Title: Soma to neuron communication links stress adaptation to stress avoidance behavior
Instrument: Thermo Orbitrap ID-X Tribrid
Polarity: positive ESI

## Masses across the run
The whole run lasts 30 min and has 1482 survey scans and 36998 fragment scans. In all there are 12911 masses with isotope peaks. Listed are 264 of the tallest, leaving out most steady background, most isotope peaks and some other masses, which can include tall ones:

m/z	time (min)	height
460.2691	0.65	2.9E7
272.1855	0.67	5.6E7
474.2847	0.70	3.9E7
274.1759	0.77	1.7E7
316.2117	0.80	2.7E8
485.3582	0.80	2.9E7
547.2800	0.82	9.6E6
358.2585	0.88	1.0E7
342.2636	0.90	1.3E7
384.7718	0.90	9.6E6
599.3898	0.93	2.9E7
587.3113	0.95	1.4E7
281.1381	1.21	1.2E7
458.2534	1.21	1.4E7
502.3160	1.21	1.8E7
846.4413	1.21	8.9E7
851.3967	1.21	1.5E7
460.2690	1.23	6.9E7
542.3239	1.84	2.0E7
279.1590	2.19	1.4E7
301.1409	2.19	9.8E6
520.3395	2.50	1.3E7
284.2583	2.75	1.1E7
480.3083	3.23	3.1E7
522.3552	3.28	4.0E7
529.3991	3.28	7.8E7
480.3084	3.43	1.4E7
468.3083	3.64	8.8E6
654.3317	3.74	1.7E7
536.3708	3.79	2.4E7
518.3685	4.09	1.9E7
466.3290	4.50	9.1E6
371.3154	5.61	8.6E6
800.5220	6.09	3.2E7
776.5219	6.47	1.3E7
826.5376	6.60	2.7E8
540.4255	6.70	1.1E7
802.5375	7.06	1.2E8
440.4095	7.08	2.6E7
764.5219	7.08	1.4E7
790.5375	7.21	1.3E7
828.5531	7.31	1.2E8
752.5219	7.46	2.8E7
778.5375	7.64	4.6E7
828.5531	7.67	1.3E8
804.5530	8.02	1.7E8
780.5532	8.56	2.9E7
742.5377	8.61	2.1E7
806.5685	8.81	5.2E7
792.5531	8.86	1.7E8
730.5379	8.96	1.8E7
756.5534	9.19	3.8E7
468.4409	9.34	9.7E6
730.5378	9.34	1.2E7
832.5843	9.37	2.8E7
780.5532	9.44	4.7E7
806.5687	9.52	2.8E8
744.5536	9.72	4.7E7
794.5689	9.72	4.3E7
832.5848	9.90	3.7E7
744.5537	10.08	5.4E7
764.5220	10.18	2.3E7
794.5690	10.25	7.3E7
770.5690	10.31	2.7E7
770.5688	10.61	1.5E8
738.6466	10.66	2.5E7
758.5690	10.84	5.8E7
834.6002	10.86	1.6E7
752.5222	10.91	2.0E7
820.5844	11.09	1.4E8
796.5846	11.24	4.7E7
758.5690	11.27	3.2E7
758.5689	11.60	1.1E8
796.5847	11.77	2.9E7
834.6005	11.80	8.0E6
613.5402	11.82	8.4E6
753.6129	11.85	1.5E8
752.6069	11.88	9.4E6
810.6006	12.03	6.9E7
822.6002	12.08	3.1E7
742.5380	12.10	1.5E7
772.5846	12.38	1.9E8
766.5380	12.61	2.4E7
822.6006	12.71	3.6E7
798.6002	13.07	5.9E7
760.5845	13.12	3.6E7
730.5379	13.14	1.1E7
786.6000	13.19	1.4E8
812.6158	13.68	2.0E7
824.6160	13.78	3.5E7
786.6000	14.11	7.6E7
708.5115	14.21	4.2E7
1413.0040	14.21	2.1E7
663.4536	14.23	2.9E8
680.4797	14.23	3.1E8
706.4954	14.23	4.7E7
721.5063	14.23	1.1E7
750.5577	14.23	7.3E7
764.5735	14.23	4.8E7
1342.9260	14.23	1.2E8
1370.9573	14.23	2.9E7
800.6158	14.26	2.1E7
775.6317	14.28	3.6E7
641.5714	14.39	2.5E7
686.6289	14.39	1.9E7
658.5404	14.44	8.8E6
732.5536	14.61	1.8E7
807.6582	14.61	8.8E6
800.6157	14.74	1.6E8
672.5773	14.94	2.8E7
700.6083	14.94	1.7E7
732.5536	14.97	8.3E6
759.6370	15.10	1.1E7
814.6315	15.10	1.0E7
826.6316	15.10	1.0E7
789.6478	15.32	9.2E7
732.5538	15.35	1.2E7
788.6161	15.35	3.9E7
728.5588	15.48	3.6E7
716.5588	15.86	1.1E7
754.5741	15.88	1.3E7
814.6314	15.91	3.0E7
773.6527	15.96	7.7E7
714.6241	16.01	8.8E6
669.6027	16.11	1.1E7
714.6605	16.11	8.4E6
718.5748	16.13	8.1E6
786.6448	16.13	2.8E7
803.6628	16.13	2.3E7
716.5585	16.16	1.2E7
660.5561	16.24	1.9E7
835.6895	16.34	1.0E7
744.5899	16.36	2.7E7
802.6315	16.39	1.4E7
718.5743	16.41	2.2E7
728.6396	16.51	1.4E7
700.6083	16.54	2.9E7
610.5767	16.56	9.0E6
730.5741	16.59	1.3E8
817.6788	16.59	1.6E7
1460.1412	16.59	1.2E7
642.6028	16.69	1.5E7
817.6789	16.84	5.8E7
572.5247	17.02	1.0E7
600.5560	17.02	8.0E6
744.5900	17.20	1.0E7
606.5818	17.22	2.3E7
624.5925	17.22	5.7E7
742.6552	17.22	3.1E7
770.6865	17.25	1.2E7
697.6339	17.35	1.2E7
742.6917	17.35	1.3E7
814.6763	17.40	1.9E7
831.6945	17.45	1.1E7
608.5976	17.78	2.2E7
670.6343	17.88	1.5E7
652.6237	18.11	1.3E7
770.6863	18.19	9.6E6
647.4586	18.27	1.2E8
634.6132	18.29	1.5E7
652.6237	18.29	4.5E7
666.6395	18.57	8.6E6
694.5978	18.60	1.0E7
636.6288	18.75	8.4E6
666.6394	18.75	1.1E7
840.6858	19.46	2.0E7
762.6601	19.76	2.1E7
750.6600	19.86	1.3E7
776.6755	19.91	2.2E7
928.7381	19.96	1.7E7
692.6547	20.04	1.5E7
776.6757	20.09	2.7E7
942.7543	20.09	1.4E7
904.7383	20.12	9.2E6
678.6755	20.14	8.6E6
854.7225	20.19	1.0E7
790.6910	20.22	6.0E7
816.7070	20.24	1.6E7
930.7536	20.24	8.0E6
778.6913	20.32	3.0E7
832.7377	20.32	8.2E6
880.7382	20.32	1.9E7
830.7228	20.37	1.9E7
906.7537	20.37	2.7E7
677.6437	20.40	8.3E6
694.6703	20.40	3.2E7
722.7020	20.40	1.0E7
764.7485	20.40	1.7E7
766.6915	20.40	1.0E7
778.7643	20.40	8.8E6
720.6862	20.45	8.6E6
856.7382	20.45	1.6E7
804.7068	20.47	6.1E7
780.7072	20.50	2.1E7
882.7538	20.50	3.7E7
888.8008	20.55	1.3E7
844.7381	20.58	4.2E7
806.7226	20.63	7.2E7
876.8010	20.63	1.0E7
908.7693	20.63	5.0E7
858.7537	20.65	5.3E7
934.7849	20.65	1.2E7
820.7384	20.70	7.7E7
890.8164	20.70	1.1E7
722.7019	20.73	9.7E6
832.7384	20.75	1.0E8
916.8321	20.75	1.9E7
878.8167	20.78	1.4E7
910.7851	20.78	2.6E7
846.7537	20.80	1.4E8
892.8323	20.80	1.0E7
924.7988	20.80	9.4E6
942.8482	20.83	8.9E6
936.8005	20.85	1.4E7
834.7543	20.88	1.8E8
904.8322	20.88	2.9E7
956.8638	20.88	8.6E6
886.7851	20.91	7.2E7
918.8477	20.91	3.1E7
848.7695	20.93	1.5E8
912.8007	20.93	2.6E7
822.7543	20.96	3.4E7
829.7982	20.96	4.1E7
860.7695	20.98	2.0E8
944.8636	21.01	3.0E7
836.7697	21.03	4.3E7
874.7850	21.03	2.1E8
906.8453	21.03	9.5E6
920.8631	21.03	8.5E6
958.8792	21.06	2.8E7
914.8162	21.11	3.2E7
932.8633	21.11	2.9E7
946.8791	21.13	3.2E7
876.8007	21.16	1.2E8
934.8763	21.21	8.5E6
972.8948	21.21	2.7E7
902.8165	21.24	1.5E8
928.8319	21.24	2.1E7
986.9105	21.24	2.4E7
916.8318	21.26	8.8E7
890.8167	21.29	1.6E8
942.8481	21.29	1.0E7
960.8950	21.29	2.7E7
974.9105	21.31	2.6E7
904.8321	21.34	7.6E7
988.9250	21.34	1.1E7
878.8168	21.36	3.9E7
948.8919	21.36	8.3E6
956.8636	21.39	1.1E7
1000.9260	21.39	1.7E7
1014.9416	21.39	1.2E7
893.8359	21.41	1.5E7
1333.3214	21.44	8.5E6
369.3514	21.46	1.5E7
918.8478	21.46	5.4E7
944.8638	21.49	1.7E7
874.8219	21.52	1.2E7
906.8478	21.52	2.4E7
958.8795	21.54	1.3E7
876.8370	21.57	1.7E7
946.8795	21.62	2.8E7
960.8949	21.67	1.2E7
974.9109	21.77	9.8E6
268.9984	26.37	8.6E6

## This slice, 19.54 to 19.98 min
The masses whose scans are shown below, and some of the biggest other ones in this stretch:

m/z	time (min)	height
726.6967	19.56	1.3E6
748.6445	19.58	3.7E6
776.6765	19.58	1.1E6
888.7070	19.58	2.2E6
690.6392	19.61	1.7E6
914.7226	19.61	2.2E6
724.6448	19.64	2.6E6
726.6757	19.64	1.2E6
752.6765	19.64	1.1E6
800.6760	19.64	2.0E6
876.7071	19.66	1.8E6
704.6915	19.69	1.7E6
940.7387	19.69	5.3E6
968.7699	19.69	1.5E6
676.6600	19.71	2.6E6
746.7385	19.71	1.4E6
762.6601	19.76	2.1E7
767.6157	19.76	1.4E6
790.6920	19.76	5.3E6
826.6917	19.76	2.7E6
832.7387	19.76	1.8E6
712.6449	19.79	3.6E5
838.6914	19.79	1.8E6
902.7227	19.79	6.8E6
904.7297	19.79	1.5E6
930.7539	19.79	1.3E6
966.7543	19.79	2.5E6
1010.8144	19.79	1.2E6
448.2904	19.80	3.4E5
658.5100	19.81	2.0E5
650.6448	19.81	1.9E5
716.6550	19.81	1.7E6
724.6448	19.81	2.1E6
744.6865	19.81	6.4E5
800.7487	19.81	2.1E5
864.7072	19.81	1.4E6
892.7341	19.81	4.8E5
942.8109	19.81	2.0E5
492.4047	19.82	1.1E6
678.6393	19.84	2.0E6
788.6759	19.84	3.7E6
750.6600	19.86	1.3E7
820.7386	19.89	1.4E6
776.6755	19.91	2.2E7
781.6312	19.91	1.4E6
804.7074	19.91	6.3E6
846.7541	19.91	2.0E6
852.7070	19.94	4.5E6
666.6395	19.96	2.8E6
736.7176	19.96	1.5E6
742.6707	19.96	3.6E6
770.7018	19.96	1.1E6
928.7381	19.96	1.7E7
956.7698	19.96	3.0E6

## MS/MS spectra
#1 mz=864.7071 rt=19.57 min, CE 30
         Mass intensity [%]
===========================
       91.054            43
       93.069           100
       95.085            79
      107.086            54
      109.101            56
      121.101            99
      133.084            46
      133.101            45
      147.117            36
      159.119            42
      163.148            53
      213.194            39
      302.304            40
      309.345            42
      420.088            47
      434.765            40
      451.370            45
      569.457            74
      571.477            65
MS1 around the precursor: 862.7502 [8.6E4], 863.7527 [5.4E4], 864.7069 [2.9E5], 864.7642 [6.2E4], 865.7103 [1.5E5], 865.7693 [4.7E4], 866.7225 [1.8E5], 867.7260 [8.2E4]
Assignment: Tentative composition C55H94NO6+.
Annotated peaks: 91.054 C7H7+ | 93.069 C7H9+ | 95.085 C7H11+ | 107.086 C8H11+ | 109.101 C8H13+ | 121.101 C9H13+ | 133.101 C10H13+ | 147.117 C11H15+ | 163.148 C12H19+

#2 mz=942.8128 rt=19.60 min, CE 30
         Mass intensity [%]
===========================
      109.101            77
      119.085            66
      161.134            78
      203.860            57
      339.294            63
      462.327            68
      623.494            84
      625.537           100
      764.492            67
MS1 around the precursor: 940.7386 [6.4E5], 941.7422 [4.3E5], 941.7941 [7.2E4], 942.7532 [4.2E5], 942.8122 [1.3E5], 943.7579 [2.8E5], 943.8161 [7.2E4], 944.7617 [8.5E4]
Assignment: Composition C59H108NO7+; not identified further. A better scan would help confirm this. The spectrum may be mixed.

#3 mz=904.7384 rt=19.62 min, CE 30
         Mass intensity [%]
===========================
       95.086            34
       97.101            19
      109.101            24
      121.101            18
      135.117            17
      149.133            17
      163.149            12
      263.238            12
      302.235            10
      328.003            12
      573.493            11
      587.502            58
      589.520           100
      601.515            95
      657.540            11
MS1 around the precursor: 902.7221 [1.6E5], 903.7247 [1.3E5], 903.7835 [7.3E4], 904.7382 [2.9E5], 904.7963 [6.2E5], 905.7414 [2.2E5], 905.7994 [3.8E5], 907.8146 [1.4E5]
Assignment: Tentative composition C58H98NO6+. A better scan would help confirm this. Estimated probability 0.74. The spectrum may be mixed.
Annotated peaks: 95.086 C7H11+ | 97.101 C7H13+ | 109.101 C8H13+ | 121.101 C9H13+ | 135.117 C10H15+ | 149.133 C11H17+ | 587.502 C38H67O4+ | 589.520 C41H67NO+•

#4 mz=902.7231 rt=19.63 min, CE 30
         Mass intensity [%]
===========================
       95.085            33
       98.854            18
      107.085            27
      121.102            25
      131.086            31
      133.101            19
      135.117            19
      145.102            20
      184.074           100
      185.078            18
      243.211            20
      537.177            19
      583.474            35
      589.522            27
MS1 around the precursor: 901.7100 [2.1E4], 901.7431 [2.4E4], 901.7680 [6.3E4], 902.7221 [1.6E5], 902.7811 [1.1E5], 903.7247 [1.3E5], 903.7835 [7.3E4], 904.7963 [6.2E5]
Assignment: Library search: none. No formula scored well. Fragments with one fitting formula: 135.117 C10H15+, 133.101 C10H13+, 107.085 C8H11+, 95.085 C7H11+.

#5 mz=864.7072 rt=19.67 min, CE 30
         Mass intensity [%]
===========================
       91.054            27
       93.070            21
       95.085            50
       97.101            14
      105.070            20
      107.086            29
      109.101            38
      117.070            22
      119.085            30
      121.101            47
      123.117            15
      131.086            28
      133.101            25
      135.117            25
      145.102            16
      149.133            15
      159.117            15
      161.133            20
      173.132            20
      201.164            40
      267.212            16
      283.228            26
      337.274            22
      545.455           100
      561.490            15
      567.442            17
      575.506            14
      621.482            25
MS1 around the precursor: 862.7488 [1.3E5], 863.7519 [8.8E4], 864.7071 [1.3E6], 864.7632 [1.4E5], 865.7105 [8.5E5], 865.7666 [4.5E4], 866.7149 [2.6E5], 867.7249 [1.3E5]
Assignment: Composition C55H94NO6+; not identified further. Estimated probability 0.99.
Annotated peaks: 91.054 C7H7+ | 93.070 C7H9+ | 95.085 C7H11+ | 97.101 C7H13+ | 105.070 C8H9+ | 107.086 C8H11+ | 109.101 C8H13+ | 117.070 C9H9+ | 119.085 C9H11+ | 121.101 C9H13+ | 123.117 C9H15+ | 131.086 C10H11+ | 133.101 C10H13+ | 135.117 C10H15+ | 145.102 C11H13+ | 149.133 C11H17+ | 159.117 C12H15+ | 161.133 C12H17+ | 173.132 C13H17+ | 201.164 C15H21+ | 283.228 C20H29N+• | 545.455 C35H61O4+ | 561.490 C39H63NO+• | 575.506 C40H65NO+•

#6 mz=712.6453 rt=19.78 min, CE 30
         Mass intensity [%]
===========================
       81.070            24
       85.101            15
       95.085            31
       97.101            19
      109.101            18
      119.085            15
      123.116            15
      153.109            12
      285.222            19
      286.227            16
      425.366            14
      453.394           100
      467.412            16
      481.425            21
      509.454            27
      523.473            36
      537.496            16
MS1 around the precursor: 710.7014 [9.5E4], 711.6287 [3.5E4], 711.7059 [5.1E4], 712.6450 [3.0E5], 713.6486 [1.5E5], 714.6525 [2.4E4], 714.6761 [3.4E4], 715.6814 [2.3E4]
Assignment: Lipid: TG 40:0 (C43H82O6, [M+NH4]+).
Annotated peaks: 81.070 C6H9+ | 85.101 C6H13+ | 95.085 C7H11+ | 97.101 C7H13+ | 109.101 C8H13+ | 119.085 C9H11+ | 123.116 C9H15+ | 285.222 C20H29O+ | 453.394 C28H53O4+ | 481.425 C30H57O4+ | 509.454 C32H61O4+ | 523.473 C33H63O4+ loss of C10H23NO2

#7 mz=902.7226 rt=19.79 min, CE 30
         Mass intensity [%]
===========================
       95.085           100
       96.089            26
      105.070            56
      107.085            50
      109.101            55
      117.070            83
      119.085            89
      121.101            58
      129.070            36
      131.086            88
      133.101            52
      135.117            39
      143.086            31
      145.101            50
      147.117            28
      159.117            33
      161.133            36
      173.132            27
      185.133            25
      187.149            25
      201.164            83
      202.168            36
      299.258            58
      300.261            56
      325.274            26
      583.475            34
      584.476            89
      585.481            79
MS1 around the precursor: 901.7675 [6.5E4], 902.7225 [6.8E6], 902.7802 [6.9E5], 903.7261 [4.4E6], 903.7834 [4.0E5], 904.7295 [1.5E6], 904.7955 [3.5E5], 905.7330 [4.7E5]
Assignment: Composition C58H96NO6+; not identified further. Estimated probability 0.97.
Annotated peaks: 95.085 C7H11+ | 105.070 C8H9+ | 107.085 C8H11+ | 109.101 C8H13+ | 117.070 C9H9+ | 119.085 C9H11+ | 121.101 C9H13+ | 129.070 C10H9+ | 131.086 C10H11+ | 133.101 C10H13+ | 135.117 C10H15+ | 143.086 C11H11+ | 145.101 C11H13+ | 147.117 C11H15+ | 159.117 C12H15+ | 161.133 C12H17+ | 173.132 C13H17+ | 185.133 C14H17+ | 187.149 C14H19+ | 201.164 C15H21+ | 299.258 C18H35O3+ | 583.475 C41H61NO+•

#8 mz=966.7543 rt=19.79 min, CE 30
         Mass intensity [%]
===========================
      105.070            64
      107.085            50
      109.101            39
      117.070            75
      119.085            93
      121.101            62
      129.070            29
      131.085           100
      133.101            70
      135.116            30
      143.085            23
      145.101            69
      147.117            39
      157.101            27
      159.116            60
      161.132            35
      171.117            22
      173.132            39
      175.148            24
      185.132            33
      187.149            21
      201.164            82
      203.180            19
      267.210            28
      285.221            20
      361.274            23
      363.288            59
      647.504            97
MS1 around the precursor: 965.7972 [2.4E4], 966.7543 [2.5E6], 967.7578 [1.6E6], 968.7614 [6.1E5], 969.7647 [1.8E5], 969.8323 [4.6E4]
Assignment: triacylglycerol; TG 60:13; C63H96O6; [M+NH4]+. Sum composition; the individual chains are not resolved.
Annotated peaks: 105.070 C8H9+ | 107.085 C8H11+ | 109.101 C8H13+ | 117.070 C9H9+ | 119.085 C9H11+ | 121.101 C9H13+ | 129.070 C10H9+ | 131.085 C10H11+ | 133.101 C10H13+ | 135.116 C10H15+ | 143.085 C11H11+ | 145.101 C11H13+ | 147.117 C11H15+ | 157.101 C12H13+ | 159.116 C12H15+ | 161.132 C12H17+ | 171.117 C13H15+ | 173.132 C13H17+ | 175.148 C13H19+ | 185.132 C14H17+ | 187.149 C14H19+ | 201.164 C15H21+ | 203.180 C15H23+ | 267.210 C20H27+ | 285.221 C20H29O+ | 361.274 C23H37O3+ | 363.288 C23H39O3+ | 647.504 C43H67O4+

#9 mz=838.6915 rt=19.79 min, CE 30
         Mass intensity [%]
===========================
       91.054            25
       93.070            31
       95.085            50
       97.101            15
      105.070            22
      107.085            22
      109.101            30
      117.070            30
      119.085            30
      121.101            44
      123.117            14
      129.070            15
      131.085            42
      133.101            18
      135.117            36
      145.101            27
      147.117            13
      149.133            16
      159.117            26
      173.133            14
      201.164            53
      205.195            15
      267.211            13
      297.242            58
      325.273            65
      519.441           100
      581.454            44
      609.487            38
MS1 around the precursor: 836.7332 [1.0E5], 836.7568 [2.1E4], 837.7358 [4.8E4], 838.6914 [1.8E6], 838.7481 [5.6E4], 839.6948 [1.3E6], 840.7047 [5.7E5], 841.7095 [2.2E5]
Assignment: [M+NH4]+ of TG 50:7, C53H88O6 (rule-based lipid annotation). Sum composition; the individual chains are not resolved.
Annotated peaks: 91.054 C7H7+ | 93.070 C7H9+ | 95.085 C7H11+ | 97.101 C7H13+ | 105.070 C8H9+ | 107.085 C8H11+ | 109.101 C8H13+ | 117.070 C9H9+ | 119.085 C9H11+ | 121.101 C9H13+ | 123.117 C9H15+ | 129.070 C10H9+ | 131.085 C10H11+ | 133.101 C10H13+ | 135.117 C10H15+ | 145.101 C11H13+ | 147.117 C11H15+ | 149.133 C11H17+ | 159.117 C12H15+ | 173.133 C13H17+ | 201.164 C15H21+ | 205.195 C15H25+ | 267.211 C20H27+ | 297.242 C18H33O3+ | 325.273 C20H37O3+ | 519.441 C33H59O4+ | 581.454 C38H61O4+ | 609.487 C40H65O4+

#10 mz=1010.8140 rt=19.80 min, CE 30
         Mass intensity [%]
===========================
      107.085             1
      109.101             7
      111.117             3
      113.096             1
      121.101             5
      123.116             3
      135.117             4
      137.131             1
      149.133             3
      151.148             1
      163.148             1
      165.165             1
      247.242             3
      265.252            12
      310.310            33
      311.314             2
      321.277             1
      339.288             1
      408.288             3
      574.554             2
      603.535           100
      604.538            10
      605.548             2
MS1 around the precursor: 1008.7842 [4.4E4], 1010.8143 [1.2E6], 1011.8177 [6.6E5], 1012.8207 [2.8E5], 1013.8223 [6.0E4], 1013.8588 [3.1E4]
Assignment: C59H113NO9P+; most likely C59H112NO9P as [M+H]+. No structure assigned. Estimated probability 0.94.
Structure candidates for C59H112NO9P [M+H]+, most likely first: 44% CCCCCCCCC=CCCCCCCCC(=O)OCC(COP(=O)(O)OCCNC(=O)CCCCCCCCCCCCCCCCC)OC(=O)CCCCCCCC=CCCCCCCCC | 56% not listed
Annotated peaks: 109.101 C8H13+ | 121.101 C9H13+ | 265.252 C18H33O+ | 310.310 C20H40NO+ | 603.535 C39H71O4+

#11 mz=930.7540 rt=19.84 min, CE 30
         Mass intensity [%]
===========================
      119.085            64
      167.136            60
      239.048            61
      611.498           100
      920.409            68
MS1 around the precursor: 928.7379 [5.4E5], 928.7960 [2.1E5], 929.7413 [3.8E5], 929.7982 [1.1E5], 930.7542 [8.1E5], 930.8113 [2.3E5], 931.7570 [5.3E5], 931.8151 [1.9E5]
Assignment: Tentative composition C60H100NO6+.

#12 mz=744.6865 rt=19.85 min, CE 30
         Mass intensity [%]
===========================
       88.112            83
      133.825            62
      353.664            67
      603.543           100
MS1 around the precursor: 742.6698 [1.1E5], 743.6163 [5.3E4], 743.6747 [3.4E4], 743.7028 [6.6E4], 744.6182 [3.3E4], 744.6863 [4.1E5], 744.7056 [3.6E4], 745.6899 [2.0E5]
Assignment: Tentative composition C48H90NO4+. A better scan would help confirm this.

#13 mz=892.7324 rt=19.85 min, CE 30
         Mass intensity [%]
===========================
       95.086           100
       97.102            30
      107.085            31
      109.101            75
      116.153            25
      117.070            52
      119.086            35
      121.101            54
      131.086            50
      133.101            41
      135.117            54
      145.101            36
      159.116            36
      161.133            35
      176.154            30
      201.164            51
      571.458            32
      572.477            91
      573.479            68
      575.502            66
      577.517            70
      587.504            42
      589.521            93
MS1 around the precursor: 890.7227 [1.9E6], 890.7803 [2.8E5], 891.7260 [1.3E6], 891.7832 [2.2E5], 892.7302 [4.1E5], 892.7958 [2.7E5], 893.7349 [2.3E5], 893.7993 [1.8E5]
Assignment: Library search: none. No formula scored well. Fragments with one fitting formula: 145.101 C11H13+, 131.086 C10H11+, 119.086 C9H11+, 117.070 C9H9+, 109.101 C8H13+, 107.085 C8H11+, 95.086 C7H11+.

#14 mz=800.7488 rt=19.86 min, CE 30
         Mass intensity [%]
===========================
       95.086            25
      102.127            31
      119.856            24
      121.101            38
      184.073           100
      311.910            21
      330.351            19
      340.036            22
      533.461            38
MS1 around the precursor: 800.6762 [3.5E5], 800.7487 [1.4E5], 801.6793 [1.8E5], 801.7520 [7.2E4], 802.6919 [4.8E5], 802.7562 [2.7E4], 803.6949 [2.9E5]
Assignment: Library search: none. No formula scored well. Fragments with one fitting formula: 121.101 C9H13+, 102.127 C6H16N+. The spectrum may be mixed.

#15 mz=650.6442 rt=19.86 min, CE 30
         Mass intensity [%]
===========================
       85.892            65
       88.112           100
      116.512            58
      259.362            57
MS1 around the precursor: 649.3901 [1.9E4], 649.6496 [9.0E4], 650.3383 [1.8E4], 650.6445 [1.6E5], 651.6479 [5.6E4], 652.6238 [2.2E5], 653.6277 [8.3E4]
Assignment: Tentative composition C42H84NO3+. A better scan would help confirm this. Much of the strong signal is not assigned to this ion.

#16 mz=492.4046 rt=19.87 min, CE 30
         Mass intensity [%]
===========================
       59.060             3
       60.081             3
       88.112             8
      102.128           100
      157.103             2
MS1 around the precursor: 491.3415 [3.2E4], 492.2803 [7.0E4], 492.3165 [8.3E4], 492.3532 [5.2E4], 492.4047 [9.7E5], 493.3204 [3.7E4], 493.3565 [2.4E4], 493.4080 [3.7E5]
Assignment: Tentative composition C30H54NO4+. Estimated probability 0.65.
Annotated peaks: 88.112 C5H14N+ | 102.128 C6H16N+

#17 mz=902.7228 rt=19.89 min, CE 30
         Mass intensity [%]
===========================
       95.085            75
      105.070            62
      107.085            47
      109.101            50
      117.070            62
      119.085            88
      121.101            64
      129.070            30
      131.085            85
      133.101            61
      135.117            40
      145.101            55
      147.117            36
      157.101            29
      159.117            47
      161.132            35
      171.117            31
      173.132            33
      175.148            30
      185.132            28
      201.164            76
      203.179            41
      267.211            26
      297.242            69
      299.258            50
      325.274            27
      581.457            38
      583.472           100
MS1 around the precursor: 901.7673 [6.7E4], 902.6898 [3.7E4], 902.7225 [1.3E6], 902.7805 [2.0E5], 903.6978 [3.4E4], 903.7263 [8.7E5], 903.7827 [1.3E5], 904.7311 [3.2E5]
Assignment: [M+NH4]+ of TG 55:10, C58H92O6 (rule-based lipid annotation). Sum composition; the individual chains are not resolved.
Annotated peaks: 95.085 C7H11+ | 105.070 C8H9+ | 107.085 C8H11+ | 109.101 C8H13+ | 117.070 C9H9+ | 119.085 C9H11+ | 121.101 C9H13+ | 129.070 C10H9+ | 131.085 C10H11+ | 133.101 C10H13+ | 135.117 C10H15+ | 145.101 C11H13+ | 147.117 C11H15+ | 157.101 C12H13+ | 159.117 C12H15+ | 161.132 C12H17+ | 171.117 C13H15+ | 173.132 C13H17+ | 175.148 C13H19+ | 185.132 C14H17+ | 201.164 C15H21+ | 203.179 C15H23+ | 267.211 C20H27+ | 297.242 C18H33O3+ | 299.258 C18H35O3+ | 325.274 C20H37O3+ | 581.457 C38H61O4+ | 583.472 C38H63O4+

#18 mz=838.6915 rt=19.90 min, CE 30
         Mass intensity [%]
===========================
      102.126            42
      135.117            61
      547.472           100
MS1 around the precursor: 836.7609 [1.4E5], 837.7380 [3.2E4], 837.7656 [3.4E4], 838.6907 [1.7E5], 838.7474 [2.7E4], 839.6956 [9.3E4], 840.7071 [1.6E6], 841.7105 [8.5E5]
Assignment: Tentative composition C53H92NO6+.
Annotated peaks: 135.117 C10H15+ | 547.472 C35H63O4+

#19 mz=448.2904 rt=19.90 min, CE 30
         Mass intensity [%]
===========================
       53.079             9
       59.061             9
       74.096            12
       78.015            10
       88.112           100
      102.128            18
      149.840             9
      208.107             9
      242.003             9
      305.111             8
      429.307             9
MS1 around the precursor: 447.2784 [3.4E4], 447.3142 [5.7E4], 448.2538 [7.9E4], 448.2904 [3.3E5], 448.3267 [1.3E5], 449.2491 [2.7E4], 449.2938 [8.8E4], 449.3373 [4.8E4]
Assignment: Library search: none. No formula scored well. Fragments with one fitting formula: 102.128 C6H16N+, 88.112 C5H14N+, 74.096 C4H12N+, 59.061 C2H7N2+.

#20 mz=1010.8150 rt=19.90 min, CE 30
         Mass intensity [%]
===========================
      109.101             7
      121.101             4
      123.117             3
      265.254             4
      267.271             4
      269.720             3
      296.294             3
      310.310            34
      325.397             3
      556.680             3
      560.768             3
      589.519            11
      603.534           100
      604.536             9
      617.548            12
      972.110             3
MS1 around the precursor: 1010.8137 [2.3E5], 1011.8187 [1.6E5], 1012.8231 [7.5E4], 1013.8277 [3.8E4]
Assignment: C59H113NO9P+; most likely C59H112NO9P as [M+H]+. No structure assigned. Estimated probability 0.92. Likely class: Glycerophospholipids.
Structure candidates for C59H112NO9P [M+H]+, most likely first: 44% CCCCCCCCC=CCCCCCCCC(=O)OCC(COP(=O)(O)OCCNC(=O)CCCCCCCCCCCCCCCCC)OC(=O)CCCCCCCC=CCCCCCCCC | 56% not listed
Annotated peaks: 109.101 C8H13+ | 310.310 C20H40NO+ | 589.519 C38H69O4+ | 603.534 C39H71O4+ | 617.548 C40H73O4+

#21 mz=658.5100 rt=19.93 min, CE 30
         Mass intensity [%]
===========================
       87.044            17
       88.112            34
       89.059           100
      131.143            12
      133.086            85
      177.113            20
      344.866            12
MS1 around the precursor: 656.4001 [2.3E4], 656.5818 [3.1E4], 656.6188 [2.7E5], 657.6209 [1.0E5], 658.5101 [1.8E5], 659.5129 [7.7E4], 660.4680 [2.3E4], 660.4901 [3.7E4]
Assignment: Composition C33H72NO11+; not identified further. Estimated probability 0.97. Likely class: Organooxygen compounds.
Annotated peaks: 87.044 C4H7O2+ | 89.059 C4H9O2+ | 131.143 C8H19O+ | 133.086 C6H13O3+

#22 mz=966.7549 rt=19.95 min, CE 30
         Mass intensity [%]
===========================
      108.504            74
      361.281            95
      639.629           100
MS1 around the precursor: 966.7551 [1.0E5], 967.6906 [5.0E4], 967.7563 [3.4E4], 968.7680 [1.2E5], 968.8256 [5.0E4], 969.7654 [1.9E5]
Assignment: Tentative composition C63H100NO6+. A better scan would help confirm this. Estimated probability 0.74.
Annotated peaks: 639.629 C41H83O4+

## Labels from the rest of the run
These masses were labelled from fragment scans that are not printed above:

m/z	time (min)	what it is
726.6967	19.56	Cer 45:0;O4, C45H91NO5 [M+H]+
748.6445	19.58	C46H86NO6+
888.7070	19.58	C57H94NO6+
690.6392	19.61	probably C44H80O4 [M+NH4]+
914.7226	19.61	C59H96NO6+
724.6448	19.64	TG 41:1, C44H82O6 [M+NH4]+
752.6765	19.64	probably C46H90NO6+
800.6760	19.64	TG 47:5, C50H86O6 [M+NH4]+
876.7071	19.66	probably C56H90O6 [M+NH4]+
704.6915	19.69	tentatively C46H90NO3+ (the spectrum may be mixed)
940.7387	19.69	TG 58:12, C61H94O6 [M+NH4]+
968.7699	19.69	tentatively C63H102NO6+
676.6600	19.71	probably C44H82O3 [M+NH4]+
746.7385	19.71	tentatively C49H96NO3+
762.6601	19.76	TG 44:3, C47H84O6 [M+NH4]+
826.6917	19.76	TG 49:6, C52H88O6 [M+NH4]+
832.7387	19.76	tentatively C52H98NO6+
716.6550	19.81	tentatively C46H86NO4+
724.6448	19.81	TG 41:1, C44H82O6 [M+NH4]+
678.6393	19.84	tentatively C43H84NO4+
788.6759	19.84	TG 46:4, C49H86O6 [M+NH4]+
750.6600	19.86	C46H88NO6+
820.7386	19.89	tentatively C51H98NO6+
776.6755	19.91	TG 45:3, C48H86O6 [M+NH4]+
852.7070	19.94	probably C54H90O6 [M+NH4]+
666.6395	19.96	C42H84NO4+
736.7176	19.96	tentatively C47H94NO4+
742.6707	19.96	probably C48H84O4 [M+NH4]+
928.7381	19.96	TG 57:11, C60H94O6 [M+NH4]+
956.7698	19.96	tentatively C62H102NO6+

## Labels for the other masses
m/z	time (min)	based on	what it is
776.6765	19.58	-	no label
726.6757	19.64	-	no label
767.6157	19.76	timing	probably [M+Na]+ of the molecule that gives 762.6601 (TG 44:3)
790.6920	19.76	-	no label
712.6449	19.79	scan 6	TG 40:0, C43H82O6 [M+NH4]+
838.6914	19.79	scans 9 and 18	TG 50:7, C53H88O6 [M+NH4]+
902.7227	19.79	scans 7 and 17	TG 55:10, C58H92O6 [M+NH4]+
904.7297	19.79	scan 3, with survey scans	probably an isotope peak of 902.7227, and not the ion that its scan alone suggests
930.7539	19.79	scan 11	tentatively C60H100NO6+
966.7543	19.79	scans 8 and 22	TG 60:13, C63H96O6 [M+NH4]+
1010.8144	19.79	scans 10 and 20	probably C59H112NO9P [M+H]+
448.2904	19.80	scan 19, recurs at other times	no label (perhaps background, or a peak's tail)
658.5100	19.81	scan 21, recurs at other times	C33H72NO11+ (perhaps background, or a peak's tail)
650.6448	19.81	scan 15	tentatively C42H84NO3+ (the spectrum may be mixed)
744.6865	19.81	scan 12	tentatively C48H90NO4+
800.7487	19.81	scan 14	no label
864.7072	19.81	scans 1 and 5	tentatively C55H94NO6+
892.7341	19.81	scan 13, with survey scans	probably an isotope peak of 890.7227
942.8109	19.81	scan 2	probably C59H108NO7+ (the spectrum may be mixed)
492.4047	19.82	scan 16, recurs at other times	tentatively C30H54NO4+ (perhaps background, or a peak's tail)
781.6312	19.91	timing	probably [M+Na]+ of the molecule that gives 776.6755 (TG 45:3)
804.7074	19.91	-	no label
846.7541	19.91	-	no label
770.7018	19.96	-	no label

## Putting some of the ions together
- At 19.76 min, 2 masses probably come from one molecule, TG 44:3 (C47H84O6): 762.6601 [M+NH4]+ and 767.6157 [M+Na]+.
- At 19.91 min, 2 masses probably come from one molecule, TG 45:3 (C48H86O6): 776.6755 [M+NH4]+ and 781.6312 [M+Na]+.